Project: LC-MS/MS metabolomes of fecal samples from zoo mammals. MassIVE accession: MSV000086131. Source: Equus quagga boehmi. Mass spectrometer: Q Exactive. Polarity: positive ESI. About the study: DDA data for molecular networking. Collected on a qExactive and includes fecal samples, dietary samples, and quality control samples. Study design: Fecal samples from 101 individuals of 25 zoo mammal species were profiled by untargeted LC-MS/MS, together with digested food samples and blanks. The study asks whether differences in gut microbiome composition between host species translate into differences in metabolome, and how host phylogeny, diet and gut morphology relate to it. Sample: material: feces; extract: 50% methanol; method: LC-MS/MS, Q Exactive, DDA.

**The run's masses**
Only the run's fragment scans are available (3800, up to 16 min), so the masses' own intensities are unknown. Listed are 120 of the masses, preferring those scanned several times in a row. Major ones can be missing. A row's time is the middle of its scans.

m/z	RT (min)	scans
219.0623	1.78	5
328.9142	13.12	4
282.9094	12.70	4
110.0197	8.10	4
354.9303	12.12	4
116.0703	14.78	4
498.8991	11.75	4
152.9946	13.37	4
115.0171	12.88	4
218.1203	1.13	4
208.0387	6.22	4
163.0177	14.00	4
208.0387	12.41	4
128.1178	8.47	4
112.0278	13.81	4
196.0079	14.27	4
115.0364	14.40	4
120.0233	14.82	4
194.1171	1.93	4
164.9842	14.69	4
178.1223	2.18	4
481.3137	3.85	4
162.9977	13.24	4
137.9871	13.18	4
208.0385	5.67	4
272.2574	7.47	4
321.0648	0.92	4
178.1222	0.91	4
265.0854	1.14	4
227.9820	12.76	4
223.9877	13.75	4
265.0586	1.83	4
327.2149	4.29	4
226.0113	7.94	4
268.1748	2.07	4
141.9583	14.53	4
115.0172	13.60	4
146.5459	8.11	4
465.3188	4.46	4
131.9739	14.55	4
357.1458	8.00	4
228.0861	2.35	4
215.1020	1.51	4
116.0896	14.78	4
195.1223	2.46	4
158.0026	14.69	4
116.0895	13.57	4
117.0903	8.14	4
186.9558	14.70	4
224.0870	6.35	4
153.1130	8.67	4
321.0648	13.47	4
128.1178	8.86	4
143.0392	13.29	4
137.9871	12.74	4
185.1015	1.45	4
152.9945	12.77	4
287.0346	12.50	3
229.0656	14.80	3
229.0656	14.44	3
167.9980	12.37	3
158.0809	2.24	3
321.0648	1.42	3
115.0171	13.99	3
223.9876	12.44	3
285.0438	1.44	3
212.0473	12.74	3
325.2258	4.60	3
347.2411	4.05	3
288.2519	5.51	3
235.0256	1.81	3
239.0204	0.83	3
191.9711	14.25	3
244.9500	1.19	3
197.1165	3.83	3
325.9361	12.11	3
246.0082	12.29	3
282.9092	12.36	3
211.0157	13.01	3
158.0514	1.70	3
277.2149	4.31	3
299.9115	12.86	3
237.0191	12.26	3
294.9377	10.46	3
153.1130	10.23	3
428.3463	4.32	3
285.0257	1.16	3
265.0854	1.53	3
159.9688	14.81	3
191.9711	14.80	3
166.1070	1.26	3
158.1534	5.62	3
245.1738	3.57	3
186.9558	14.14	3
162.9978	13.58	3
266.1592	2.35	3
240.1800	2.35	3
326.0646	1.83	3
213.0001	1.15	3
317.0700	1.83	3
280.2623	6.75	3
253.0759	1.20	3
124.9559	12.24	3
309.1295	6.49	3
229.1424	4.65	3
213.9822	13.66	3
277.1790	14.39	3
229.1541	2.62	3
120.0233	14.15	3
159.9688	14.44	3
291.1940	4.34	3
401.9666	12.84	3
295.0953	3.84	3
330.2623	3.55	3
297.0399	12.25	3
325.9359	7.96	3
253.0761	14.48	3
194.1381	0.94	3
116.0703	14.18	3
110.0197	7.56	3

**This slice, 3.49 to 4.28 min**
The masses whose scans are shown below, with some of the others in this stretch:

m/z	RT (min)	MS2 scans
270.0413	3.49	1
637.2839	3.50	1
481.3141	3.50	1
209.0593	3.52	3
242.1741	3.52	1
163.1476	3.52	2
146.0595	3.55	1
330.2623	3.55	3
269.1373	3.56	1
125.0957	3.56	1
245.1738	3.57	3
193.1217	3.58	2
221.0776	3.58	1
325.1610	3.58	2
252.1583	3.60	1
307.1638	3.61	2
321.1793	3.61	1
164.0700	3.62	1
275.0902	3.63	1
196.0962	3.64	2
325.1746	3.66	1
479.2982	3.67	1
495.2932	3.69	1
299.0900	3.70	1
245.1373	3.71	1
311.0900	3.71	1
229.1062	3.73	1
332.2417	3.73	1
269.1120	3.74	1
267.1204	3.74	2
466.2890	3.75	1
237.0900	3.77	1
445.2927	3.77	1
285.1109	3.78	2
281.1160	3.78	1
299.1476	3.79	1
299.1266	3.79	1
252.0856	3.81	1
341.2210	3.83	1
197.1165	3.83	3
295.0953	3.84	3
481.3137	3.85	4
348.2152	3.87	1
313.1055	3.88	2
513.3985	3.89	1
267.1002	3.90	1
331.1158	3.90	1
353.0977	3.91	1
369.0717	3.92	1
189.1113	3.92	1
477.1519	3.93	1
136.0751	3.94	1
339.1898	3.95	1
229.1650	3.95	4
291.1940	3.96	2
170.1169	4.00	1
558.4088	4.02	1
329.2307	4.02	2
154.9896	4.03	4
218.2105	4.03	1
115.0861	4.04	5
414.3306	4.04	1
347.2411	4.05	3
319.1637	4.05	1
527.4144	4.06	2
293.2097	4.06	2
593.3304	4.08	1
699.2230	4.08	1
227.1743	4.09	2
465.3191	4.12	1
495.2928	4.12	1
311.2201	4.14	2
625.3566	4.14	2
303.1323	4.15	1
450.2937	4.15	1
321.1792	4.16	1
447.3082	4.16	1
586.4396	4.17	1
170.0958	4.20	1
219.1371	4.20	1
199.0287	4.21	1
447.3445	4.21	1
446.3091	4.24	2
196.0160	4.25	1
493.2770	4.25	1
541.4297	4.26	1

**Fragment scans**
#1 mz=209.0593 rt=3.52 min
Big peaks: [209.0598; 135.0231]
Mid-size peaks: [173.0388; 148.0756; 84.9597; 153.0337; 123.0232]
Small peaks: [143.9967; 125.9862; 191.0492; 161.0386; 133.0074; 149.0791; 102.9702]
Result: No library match. Formula: undetermined. Neutral losses: H2O to 191.0492, 2 H2O to 173.0388.

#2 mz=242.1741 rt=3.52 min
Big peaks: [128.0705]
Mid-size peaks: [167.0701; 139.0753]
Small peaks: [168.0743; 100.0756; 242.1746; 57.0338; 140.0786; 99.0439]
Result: Ion C13H24NO3+, likely [M+H]+ of C13H23NO3; structure open. Confidence 0.70.
Annotated peaks:
- 242.1746: precursor
- 139.0753: C8H11O2+
- 128.0705: C6H10NO2+
- 100.0756: C5H10NO+
- 57.0338: C3H5O+

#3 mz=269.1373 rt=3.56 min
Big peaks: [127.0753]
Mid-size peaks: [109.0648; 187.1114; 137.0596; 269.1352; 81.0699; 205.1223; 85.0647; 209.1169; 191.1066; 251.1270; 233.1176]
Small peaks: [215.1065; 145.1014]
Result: The ion is C14H21O5+. Confidence 0.99.
Annotated peaks:
- 269.1352: precursor
- 251.1270: C14H19O4+ (loss of H2O)
- 233.1176: C14H17O3+ (loss of 2 H2O)
- 215.1065: C14H15O2+ (loss of 3 H2O)
- 209.1169: C12H17O3+ (loss of C2H4O2)
- 205.1223: C13H17O2+ (loss of CH2O2 + H2O)
- 191.1066: C12H15O2+ (loss of C2H6O3)
- 187.1114: C13H15O+
- 145.1014: C11H13+
- 137.0596: C8H9O2+
- 127.0753: C7H11O2+
- 109.0648: C7H9O+
- 85.0647: C5H9O+
- 81.0699: C6H9+

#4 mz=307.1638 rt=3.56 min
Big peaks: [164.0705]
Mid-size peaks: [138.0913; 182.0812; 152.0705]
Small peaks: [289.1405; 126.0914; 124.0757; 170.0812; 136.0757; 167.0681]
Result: The ion is C16H23N2O4+. Confidence 0.99.
Annotated peaks:
- 182.0812: C9H12NO3+
- 170.0812: C8H12NO3+
- 164.0705: C9H10NO2+
- 152.0705: C8H10NO2+
- 138.0913: C8H12NO+
- 126.0914: C7H12NO+
- 124.0757: C7H10NO+

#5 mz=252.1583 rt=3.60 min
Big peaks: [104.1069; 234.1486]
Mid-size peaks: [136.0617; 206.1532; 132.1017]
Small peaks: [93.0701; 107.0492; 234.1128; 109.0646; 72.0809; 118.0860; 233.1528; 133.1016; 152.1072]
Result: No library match. Formula: undetermined. Neutral losses: H2O to 234.1486, CH2O2 to 206.1532. Small ions: 152.1072 C9H14NO+, 136.0617 C5H6N5+, 133.1016 C10H13+, 132.1017 C6H14NO2+, 118.0860 C5H12NO2+, 109.0646 C7H9O+, 107.0492 C7H7O+, 104.1069 C5H14NO+, 93.0701 C7H9+, 72.0809 C4H10N+. Possible markers: 136.0617 (protonated adenine), 104.1069 (choline).

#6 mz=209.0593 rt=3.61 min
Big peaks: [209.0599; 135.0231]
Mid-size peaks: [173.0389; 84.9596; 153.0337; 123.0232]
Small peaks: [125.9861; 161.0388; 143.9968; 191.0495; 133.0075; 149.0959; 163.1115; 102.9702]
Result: The ion is C14H9O2+. Possibly formed in the source. Confidence 0.91.

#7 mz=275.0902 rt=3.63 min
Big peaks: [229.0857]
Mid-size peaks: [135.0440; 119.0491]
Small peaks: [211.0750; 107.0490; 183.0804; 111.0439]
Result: Ion C15H15O5+, likely [M+H]+ of C15H14O5; structure open. Confidence 0.97. Likely class: Stilbenes.
Annotated peaks:
- 229.0857: C14H13O3+ (loss of CH2O2)
- 211.0750: C14H11O2+ (loss of CH2O2 + H2O)
- 183.0804: C13H11O+ (loss of C2H4O4)
- 135.0440: C8H7O2+
- 119.0491: C8H7O+
- 107.0490: C7H7O+

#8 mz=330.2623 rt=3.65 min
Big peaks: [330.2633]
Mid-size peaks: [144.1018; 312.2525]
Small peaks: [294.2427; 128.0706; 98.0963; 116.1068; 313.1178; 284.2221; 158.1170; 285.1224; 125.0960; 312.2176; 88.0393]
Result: Ion C18H36NO4+, likely [M+H]+ of C18H35NO4; structure open. Confidence 0.82.
Annotated peaks:
- 330.2633: precursor
- 312.2525: C18H34NO3+ (loss of H2O)
- 294.2427: C18H32NO2+ (loss of 2 H2O)
- 284.2221: C16H30NO3+ (loss of C2H6O)
- 158.1170: C8H16NO2+
- 144.1018: C7H14NO2+
- 128.0706: C6H10NO2+
- 125.0960: C8H13O+
- 116.1068: C6H14NO+
- 98.0963: C6H12N+
- 88.0393: C3H6NO2+

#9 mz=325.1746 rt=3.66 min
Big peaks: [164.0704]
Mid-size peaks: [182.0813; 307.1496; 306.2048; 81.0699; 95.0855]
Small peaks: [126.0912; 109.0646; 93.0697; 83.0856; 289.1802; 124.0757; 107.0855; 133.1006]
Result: The ion is C16H25N2O5+. Another ion of the same compound would help confirm this. Confidence 0.94.
Annotated peaks:
- 182.0813: C9H12NO3+
- 164.0704: C9H10NO2+
- 133.1006: C10H13+
- 126.0912: C7H12NO+
- 124.0757: C7H10NO+
- 109.0646: C7H9O+
- 107.0855: C8H11+
- 95.0855: C7H11+
- 93.0697: C7H9+
- 83.0856: C6H11+
- 81.0699: C6H9+

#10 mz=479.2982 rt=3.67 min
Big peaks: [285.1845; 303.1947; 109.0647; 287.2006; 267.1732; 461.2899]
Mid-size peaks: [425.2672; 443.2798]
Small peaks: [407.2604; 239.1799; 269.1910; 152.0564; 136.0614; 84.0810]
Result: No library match. Formula: undetermined. Neutral losses: H2O to 461.2899, 2 H2O to 443.2798, 3 H2O to 425.2672. Small ions: 136.0614 C5H6N5+, 109.0647 C7H9O+, 84.0810 C5H10N+.

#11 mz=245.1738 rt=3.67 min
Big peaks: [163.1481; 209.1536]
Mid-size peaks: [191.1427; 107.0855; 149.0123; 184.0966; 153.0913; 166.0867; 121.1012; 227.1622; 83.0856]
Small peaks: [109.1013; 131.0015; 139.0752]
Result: Ion C13H25O4+, likely [M+H]+ of C13H24O4; structure open. Confidence 0.95.
Annotated peaks:
- 209.1536: C13H21O2+ (loss of 2 H2O)
- 191.1427: C13H19O+ (loss of 3 H2O)
- 163.1481: C12H19+
- 121.1012: C9H13+
- 109.1013: C8H13+
- 107.0855: C8H11+
- 83.0856: C6H11+

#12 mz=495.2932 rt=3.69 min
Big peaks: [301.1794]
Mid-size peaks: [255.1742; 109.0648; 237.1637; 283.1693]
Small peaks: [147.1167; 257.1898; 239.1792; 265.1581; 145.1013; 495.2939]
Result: The ion is C27H43O8+. Confidence 0.95.
Annotated peaks:
- 495.2939: precursor
- 301.1794: C19H25O3+
- 265.1581: C19H21O+
- 257.1898: C18H25O+
- 255.1742: C18H23O+
- 239.1792: C18H23+
- 237.1637: C18H21+
- 147.1167: C11H15+
- 145.1013: C11H13+
- 109.0648: C7H9O+

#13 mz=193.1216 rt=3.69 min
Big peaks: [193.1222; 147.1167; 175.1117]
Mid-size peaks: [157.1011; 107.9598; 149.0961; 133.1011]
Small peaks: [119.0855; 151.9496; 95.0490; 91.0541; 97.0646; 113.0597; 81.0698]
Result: The ion is C12H17O2+. Confidence 1.00.
Annotated peaks:
- 193.1222: precursor
- 175.1117: C12H15O+ (loss of H2O)
- 157.1011: C12H13+ (loss of 2 H2O)
- 149.0961: C10H13O+ (loss of C2H4O)
- 147.1167: C11H15+ (loss of CH2O2)
- 133.1011: C10H13+ (loss of C2H4O2)
- 119.0855: C9H11+ (loss of C3H6O2)
- 113.0597: C6H9O2+ (loss of C6H8)
- 97.0646: C6H9O+ (loss of C6H8O)
- 95.0490: C6H7O+ (loss of C6H10O)
- 91.0541: C7H7+
- 81.0698: C6H9+

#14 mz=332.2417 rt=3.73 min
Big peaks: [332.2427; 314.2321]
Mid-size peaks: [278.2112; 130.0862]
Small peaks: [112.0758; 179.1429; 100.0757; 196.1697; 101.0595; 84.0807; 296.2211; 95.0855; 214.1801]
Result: Ion C17H34NO5+, likely [M+H]+ of C17H33NO5; structure open. Confidence 0.98. Likely class: Fatty Acyls.
Annotated peaks:
- 332.2427: precursor
- 314.2321: C17H32NO4+ (loss of H2O)
- 296.2211: C17H30NO3+ (loss of 2 H2O)
- 278.2112: C17H28NO2+ (loss of 3 H2O)
- 196.1697: C12H22NO+
- 179.1429: C12H19O+
- 130.0862: C6H12NO2+
- 112.0758: C6H10NO+
- 101.0595: C5H9O2+
- 100.0757: C5H10NO+
- 95.0855: C7H11+
- 84.0807: C5H10N+

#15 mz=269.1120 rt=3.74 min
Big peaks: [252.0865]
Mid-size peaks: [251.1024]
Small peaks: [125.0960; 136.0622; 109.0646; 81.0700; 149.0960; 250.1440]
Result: The ion is C12H17N2O5+. Confidence 1.00.
Annotated peaks:
- 252.0865: C12H14NO5+ (loss of NH3)
- 251.1024: C12H15N2O4+ (loss of H2O)
- 125.0960: C8H13O+

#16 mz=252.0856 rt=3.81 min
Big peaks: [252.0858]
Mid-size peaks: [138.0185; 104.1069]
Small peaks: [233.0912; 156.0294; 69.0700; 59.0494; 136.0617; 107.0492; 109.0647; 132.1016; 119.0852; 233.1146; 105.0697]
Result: Ion formula probably C12H14NO5+. Another ion of the same compound would help confirm this. Confidence 0.63.
Annotated peaks:
- 252.0858: precursor
- 156.0294: C6H6NO4+ (loss of C6H8O)
- 138.0185: C6H4NO3+
- 119.0852: C9H11+
- 109.0647: C7H9O+
- 107.0492: C7H7O+
- 105.0697: C8H9+
- 69.0700: C5H9+
- 59.0494: C3H7O+

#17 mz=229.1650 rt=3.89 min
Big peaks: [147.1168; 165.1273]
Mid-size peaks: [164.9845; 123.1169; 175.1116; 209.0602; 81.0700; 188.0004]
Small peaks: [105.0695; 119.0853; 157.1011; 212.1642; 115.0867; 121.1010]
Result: The ion is C10H21N4O2+. A better scan would help confirm this.

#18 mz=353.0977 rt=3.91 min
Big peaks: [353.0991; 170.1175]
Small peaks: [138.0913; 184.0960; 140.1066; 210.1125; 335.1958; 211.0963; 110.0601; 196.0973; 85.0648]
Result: Ion formula probably C18H18NaO6+. A better scan would help confirm this.

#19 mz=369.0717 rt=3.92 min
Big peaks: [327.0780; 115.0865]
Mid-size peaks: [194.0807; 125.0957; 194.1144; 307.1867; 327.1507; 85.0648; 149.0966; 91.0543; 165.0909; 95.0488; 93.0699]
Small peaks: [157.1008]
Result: Ion formula probably C18H18KO6+. Another ion of the same compound would help confirm this.

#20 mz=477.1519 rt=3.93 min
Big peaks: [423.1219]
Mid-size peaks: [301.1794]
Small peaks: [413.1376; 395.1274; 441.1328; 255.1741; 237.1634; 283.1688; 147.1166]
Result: Ion formula probably C27H25O8+. A better scan would help confirm this. Confidence 0.88.
Annotated peaks:
- 441.1328: C27H21O6+ (loss of 2 H2O)
- 423.1219: C27H19O5+ (loss of 3 H2O)
- 413.1376: C26H21O5+ (loss of CH2O2 + H2O)
- 395.1274: C26H19O4+

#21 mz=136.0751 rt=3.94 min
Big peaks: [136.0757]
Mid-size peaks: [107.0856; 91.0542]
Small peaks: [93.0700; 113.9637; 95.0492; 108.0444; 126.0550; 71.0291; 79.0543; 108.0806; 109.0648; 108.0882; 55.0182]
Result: The ion is C8H10NO+. Confidence 1.00.
Annotated peaks:
- 136.0757: precursor
- 109.0648: C7H9O+ (loss of HCN)
- 108.0806: C7H10N+ (loss of CO)
- 108.0444: C6H6NO+ (loss of C2H4)
- 95.0492: C6H7O+ (loss of C2H3N)
- 93.0700: C7H9+ (loss of HNCO)
- 91.0542: C7H7+ (loss of CH3NO)
- 79.0543: C6H7+ (loss of C2H3NO)
- 55.0182: C3H3O+ (loss of C5H7N)

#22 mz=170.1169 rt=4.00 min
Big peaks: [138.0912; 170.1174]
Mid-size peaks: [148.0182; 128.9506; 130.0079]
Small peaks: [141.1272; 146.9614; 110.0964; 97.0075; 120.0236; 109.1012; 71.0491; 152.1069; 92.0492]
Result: Ion C9H16NO2+, likely [M+H]+ of C9H15NO2; structure open. Confidence 0.81.
Annotated peaks:
- 170.1174: precursor
- 138.0912: C8H12NO+ (loss of CH4O)
- 110.0964: C7H12N+ (loss of C2H4O2)
- 109.1012: C8H13+ (loss of CH3NO2)

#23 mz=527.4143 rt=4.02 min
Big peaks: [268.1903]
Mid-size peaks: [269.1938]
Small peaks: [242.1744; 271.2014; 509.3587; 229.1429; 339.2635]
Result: Ion C28H55N4O5+, likely [M+H]+ of C28H54N4O5; structure open. A better scan would help confirm this. Confidence 0.83.
Annotated peaks:
- 271.2014: C14H27N2O3+
- 268.1903: C15H26NO3+
- 242.1744: C13H24NO3+

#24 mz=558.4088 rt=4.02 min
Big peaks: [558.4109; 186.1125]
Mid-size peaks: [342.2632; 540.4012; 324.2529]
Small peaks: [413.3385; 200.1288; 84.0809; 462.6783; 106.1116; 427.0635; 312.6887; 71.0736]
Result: Ion C29H56N3O7+, likely [M+H]+ of C29H55N3O7; structure open. Confidence 0.80.
Annotated peaks:
- 558.4109: precursor
- 540.4012: C29H54N3O6+ (loss of H2O)
- 413.3385: C23H45N2O4+
- 342.2632: C19H36NO4+
- 324.2529: C19H34NO3+
- 200.1288: C10H18NO3+
- 186.1125: C9H16NO3+
- 84.0809: C5H10N+

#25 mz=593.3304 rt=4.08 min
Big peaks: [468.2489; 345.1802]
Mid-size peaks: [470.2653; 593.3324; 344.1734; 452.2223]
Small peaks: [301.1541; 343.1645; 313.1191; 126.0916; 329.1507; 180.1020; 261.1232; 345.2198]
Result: [M+H]+ of C33H44N4O6; best candidate, uncertain: Urobilinogen, CCC1=C(C)C(Cc2[nH]c(Cc3[nH]c(CC4NC(=O)C(C)=C4CC)c(C)c3CCC(=O)O)c(CCC(=O)O)c2C)NC1=O. Confidence 0.56. Likely class: Tetrapyrroles and derivatives.
Annotated peaks:
- 593.3324: precursor
- 470.2653: C26H36N3O5+
- 468.2489: C26H34N3O5+
- 452.2223: C30H30NO3+
- 345.1802: C19H25N2O4+
- 344.1734: C19H24N2O4+•
- 343.1645: C19H23N2O4+
- 313.1191: C17H17N2O4+
- 301.1541: C17H21N2O3+
Chance of each structure for C33H44N4O6 [M+H]+:
- Urobilinogen, CCC1=C(C)C(Cc2[nH]c(Cc3[nH]c(CC4NC(=O)C(C)=C4CC)c(C)c3CCC(=O)O)c(CCC(=O)O)c2C)NC1=O, p=0.56
- CCC=C(C)C(Cc1[nH]c(C=C2N=C(CC3NC(=O)C(C)=C3CC)C(C)=C2CCC(=O)O)c(CCC(=O)O)c1C)NC=O, p=0.04
- CCC1=C(C)C(Cc2[nH]c(Cc3[nH]c(CC4NC(=O)C(CC)=C4C)c(C)c3CCC(=O)O)c(CCC(=O)O)c2C)NC1=O, p=0.04
- not listed, p=0.36

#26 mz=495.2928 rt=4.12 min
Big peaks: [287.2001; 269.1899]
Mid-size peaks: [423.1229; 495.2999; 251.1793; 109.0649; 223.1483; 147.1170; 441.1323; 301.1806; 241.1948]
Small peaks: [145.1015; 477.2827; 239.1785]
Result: Ion formula probably C27H43O8+. Confidence 0.58.
Annotated peaks:
- 495.2999: precursor
- 301.1806: C19H25O3+
- 287.2001: C19H27O2+
- 269.1899: C19H25O+
- 251.1793: C19H23+
- 241.1948: C18H25+
- 239.1785: C18H23+
- 223.1483: C17H19+
- 147.1170: C11H15+
- 145.1015: C11H13+
- 109.0649: C7H9O+

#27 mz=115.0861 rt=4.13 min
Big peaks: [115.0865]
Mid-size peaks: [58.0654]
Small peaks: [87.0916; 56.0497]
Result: [M+H]+ of C5H10N2O; best candidate, uncertain: 1,3-Dimethyl-2-imidazolidinone, CN1CCN(C)C1=O. Confidence 0.68.
Annotated peaks:
- 115.0865: precursor
- 87.0916: C4H11N2+ (loss of CO)
- 58.0654: C3H8N+ (loss of C2H3NO)
- 56.0497: C3H6N+ (loss of C2H5NO)
Chance of each structure for C5H10N2O [M+H]+:
- 1,3-Dimethyl-2-imidazolidinone, CN1CCN(C)C1=O, p=0.68
- 1-methylpiperazin-2-one, CN1CCNCC1=O, p=0.07
- not listed, p=0.25

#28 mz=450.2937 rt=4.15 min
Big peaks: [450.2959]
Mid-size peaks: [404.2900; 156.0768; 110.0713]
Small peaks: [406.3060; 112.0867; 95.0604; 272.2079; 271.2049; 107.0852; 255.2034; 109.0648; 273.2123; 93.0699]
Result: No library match. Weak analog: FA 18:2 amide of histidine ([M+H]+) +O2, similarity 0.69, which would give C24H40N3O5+. Ranked ion formulas (unconfirmed): C24H40N3O5+ 0.89. The first would be C24H39N3O5 as [M+H]+. If C24H40N3O5+: peaks explained: 406.3060 C23H40N3O3+, 404.2900 C23H38N3O3+, 271.2049 C19H27O+, 156.0768 C6H10N3O2+, 112.0867 C5H10N3+, 110.0713 C5H8N3+, 109.0648 C7H9O+, 107.0852 C8H11+, 95.0604 C5H7N2+. Neutral losses: CO2 to 406.3060, CH2O2 to 404.2900.

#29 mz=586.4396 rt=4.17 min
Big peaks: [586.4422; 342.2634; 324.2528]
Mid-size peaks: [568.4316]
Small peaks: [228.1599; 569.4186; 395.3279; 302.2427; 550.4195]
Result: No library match. Ranked ion formulas (unconfirmed): C31H60N3O7+ 0.88. The first would be C31H59N3O7 as [M+H]+. If C31H60N3O7+: fragment formulas: 568.4316 C31H58N3O6+, 550.4195 C31H56N3O5+, 395.3279 C23H43N2O3+, 342.2634 C19H36NO4+, 324.2528 C19H34NO3+, 302.2427 C15H32N3O3+, 228.1599 C12H22NO3+. Neutral losses: H2O to 568.4316.

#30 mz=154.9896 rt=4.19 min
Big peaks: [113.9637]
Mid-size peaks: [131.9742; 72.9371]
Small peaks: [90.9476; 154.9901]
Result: Likely inorganic or metal-containing ion. Confidence 0.80.

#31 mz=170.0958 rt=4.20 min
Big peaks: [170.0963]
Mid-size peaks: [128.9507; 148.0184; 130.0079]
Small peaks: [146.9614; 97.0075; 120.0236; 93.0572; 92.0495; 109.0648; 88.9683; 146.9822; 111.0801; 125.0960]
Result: Ion formula probably C12H12N+.

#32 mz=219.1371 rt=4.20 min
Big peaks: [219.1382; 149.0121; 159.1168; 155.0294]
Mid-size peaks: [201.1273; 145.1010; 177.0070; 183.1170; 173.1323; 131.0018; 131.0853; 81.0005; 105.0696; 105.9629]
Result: The ion is C14H19O2+. Confidence 0.99.
Annotated peaks:
- 219.1382: precursor
- 201.1273: C14H17O+ (loss of H2O)
- 183.1170: C14H15+ (loss of 2 H2O)
- 173.1323: C13H17+ (loss of CH2O2)
- 159.1168: C12H15+ (loss of C2H4O2)
- 145.1010: C11H13+ (loss of C3H6O2)
- 131.0853: C10H11+ (loss of C4H8O2)
- 105.0696: C8H9+

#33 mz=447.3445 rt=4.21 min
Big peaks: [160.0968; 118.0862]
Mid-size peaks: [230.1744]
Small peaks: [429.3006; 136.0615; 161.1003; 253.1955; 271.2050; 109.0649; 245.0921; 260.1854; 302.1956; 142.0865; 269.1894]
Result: Ion formula probably C28H47O4+. A better scan would help confirm this. Some main peaks are unassigned, so the spectrum may be mixed.

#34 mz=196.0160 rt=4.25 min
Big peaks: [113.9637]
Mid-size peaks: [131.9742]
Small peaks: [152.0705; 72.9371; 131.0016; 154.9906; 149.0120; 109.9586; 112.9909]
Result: Reads as iron adduct ion (FeC6H10N3O+). Confidence 0.86.

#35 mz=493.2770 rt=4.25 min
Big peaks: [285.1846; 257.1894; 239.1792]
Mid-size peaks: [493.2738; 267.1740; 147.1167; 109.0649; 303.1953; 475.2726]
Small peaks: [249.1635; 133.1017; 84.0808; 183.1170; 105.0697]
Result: Ion formula probably C27H41O8+. A better scan would help confirm this. Confidence 0.69.
Annotated peaks:
- 493.2738: precursor
- 303.1953: C19H27O3+
- 285.1846: C19H25O2+
- 267.1740: C19H23O+
- 257.1894: C18H25O+
- 249.1635: C19H21+
- 239.1792: C18H23+
- 183.1170: C14H15+
- 147.1167: C11H15+
- 133.1017: C10H13+
- 109.0649: C7H9O+
- 105.0697: C8H9+

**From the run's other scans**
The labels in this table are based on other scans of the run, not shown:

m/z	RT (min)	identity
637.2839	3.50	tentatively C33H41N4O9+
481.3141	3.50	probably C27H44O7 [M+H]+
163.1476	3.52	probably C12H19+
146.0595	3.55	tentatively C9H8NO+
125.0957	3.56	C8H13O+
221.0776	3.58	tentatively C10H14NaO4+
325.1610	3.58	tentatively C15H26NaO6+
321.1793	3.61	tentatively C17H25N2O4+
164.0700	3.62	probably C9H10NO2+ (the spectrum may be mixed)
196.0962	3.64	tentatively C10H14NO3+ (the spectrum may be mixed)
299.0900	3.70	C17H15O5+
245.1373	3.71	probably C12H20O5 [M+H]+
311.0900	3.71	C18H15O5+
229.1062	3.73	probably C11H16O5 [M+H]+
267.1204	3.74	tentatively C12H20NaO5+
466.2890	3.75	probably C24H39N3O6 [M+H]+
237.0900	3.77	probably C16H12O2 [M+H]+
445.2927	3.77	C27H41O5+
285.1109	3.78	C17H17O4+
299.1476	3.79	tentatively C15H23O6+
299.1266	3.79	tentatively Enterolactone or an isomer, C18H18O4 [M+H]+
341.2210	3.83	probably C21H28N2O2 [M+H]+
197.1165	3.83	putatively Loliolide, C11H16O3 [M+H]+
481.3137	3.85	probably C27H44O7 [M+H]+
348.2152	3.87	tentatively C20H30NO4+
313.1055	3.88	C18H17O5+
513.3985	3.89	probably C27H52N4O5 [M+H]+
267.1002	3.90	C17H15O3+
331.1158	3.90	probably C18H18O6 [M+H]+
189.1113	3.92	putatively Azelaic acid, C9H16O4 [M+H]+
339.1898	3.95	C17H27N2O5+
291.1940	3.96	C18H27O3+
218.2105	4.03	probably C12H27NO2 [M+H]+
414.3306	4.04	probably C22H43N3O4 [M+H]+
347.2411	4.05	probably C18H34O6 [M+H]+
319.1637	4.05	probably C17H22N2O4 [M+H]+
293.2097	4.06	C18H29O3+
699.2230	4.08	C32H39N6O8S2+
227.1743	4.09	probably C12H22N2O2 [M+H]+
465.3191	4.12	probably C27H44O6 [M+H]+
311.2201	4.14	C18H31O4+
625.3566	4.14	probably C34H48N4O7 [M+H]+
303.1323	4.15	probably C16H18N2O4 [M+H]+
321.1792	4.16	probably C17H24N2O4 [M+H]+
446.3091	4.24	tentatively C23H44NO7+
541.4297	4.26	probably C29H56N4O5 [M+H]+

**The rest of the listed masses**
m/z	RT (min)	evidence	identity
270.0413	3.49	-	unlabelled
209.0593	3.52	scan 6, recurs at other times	probably C14H9O2+ (perhaps background, or a peak's tail)
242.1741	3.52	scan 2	probably C13H23NO3 [M+H]+
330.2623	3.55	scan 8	probably C18H35NO4 [M+H]+
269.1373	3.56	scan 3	C14H21O5+
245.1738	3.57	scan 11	probably C13H24O4 [M+H]+
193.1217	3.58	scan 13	C12H17O2+
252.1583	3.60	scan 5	unlabelled
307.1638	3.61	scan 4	C16H23N2O4+
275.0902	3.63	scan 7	probably C15H14O5 [M+H]+
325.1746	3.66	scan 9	probably C16H25N2O5+
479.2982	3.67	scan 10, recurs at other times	unlabelled (perhaps background, or a peak's tail)
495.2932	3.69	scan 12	C27H43O8+
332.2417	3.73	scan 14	probably C17H33NO5 [M+H]+
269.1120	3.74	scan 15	C12H17N2O5+
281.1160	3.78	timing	probably [M+H-H2O]+ of the molecule that gives 299.1266 (tentatively Enterolactone or an isomer)
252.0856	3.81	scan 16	tentatively C12H14NO5+
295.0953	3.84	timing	probably [M+H-2H2O]+ of the molecule that gives 331.1158 (C18H18O6)
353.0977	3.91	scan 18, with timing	probably [M+Na]+ of the molecule that gives 331.1158 (C18H18O6)
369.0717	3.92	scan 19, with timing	probably [M+K]+ of the molecule that gives 331.1158 (C18H18O6)
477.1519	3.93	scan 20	tentatively C27H25O8+
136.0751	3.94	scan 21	C8H10NO+
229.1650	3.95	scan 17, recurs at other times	probably C10H21N4O2+ (perhaps background, or a peak's tail)
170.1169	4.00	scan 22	probably C9H15NO2 [M+H]+
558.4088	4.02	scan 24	probably C29H55N3O7 [M+H]+
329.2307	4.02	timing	probably [M+H-H2O]+ of the molecule that gives 347.2411 (C18H34O6)
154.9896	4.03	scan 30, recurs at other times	probably an inorganic or metal-containing ion (perhaps background, or a peak's tail)
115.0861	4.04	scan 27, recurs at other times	tentatively 1,3-Dimethyl-2-imidazolidinone, C5H10N2O [M+H]+ (perhaps background, or a peak's tail)
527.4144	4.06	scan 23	probably C28H54N4O5 [M+H]+
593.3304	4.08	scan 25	tentatively Urobilinogen, C33H44N4O6 [M+H]+
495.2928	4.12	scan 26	tentatively C27H43O8+
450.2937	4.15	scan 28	unlabelled
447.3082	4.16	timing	probably [M+H-H2O]+ of the molecule that gives 465.3191 (C27H44O6)
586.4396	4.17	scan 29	unlabelled
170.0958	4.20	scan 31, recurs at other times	tentatively C12H12N+ (perhaps background, or a peak's tail)
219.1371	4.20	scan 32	C14H19O2+
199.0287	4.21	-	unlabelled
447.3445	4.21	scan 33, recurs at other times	tentatively C28H47O4+ (the spectrum may be mixed) (perhaps background, or a peak's tail)
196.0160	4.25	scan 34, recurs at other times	probably an iron adduct ion (perhaps background, or a peak's tail)
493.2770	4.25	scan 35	tentatively C27H41O8+

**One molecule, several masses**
- At 3.79 min, 2 masses probably come from one molecule, tentatively Enterolactone or an isomer (C18H18O4): 299.1266 [M+H]+ and 281.1160 [M+H-H2O]+.
- At 3.90 min, 4 masses probably come from one molecule, C18H18O6: 331.1158 [M+H]+, 353.0977 [M+Na]+, 369.0717 [M+K]+ and 295.0953 [M+H-2H2O]+.
- At 4.05 min, 2 masses probably come from one molecule, C18H34O6: 347.2411 [M+H]+ and 329.2307 [M+H-H2O]+.
- At 4.12 min, 2 masses probably come from one molecule, C27H44O6: 465.3191 [M+H]+ and 447.3082 [M+H-H2O]+.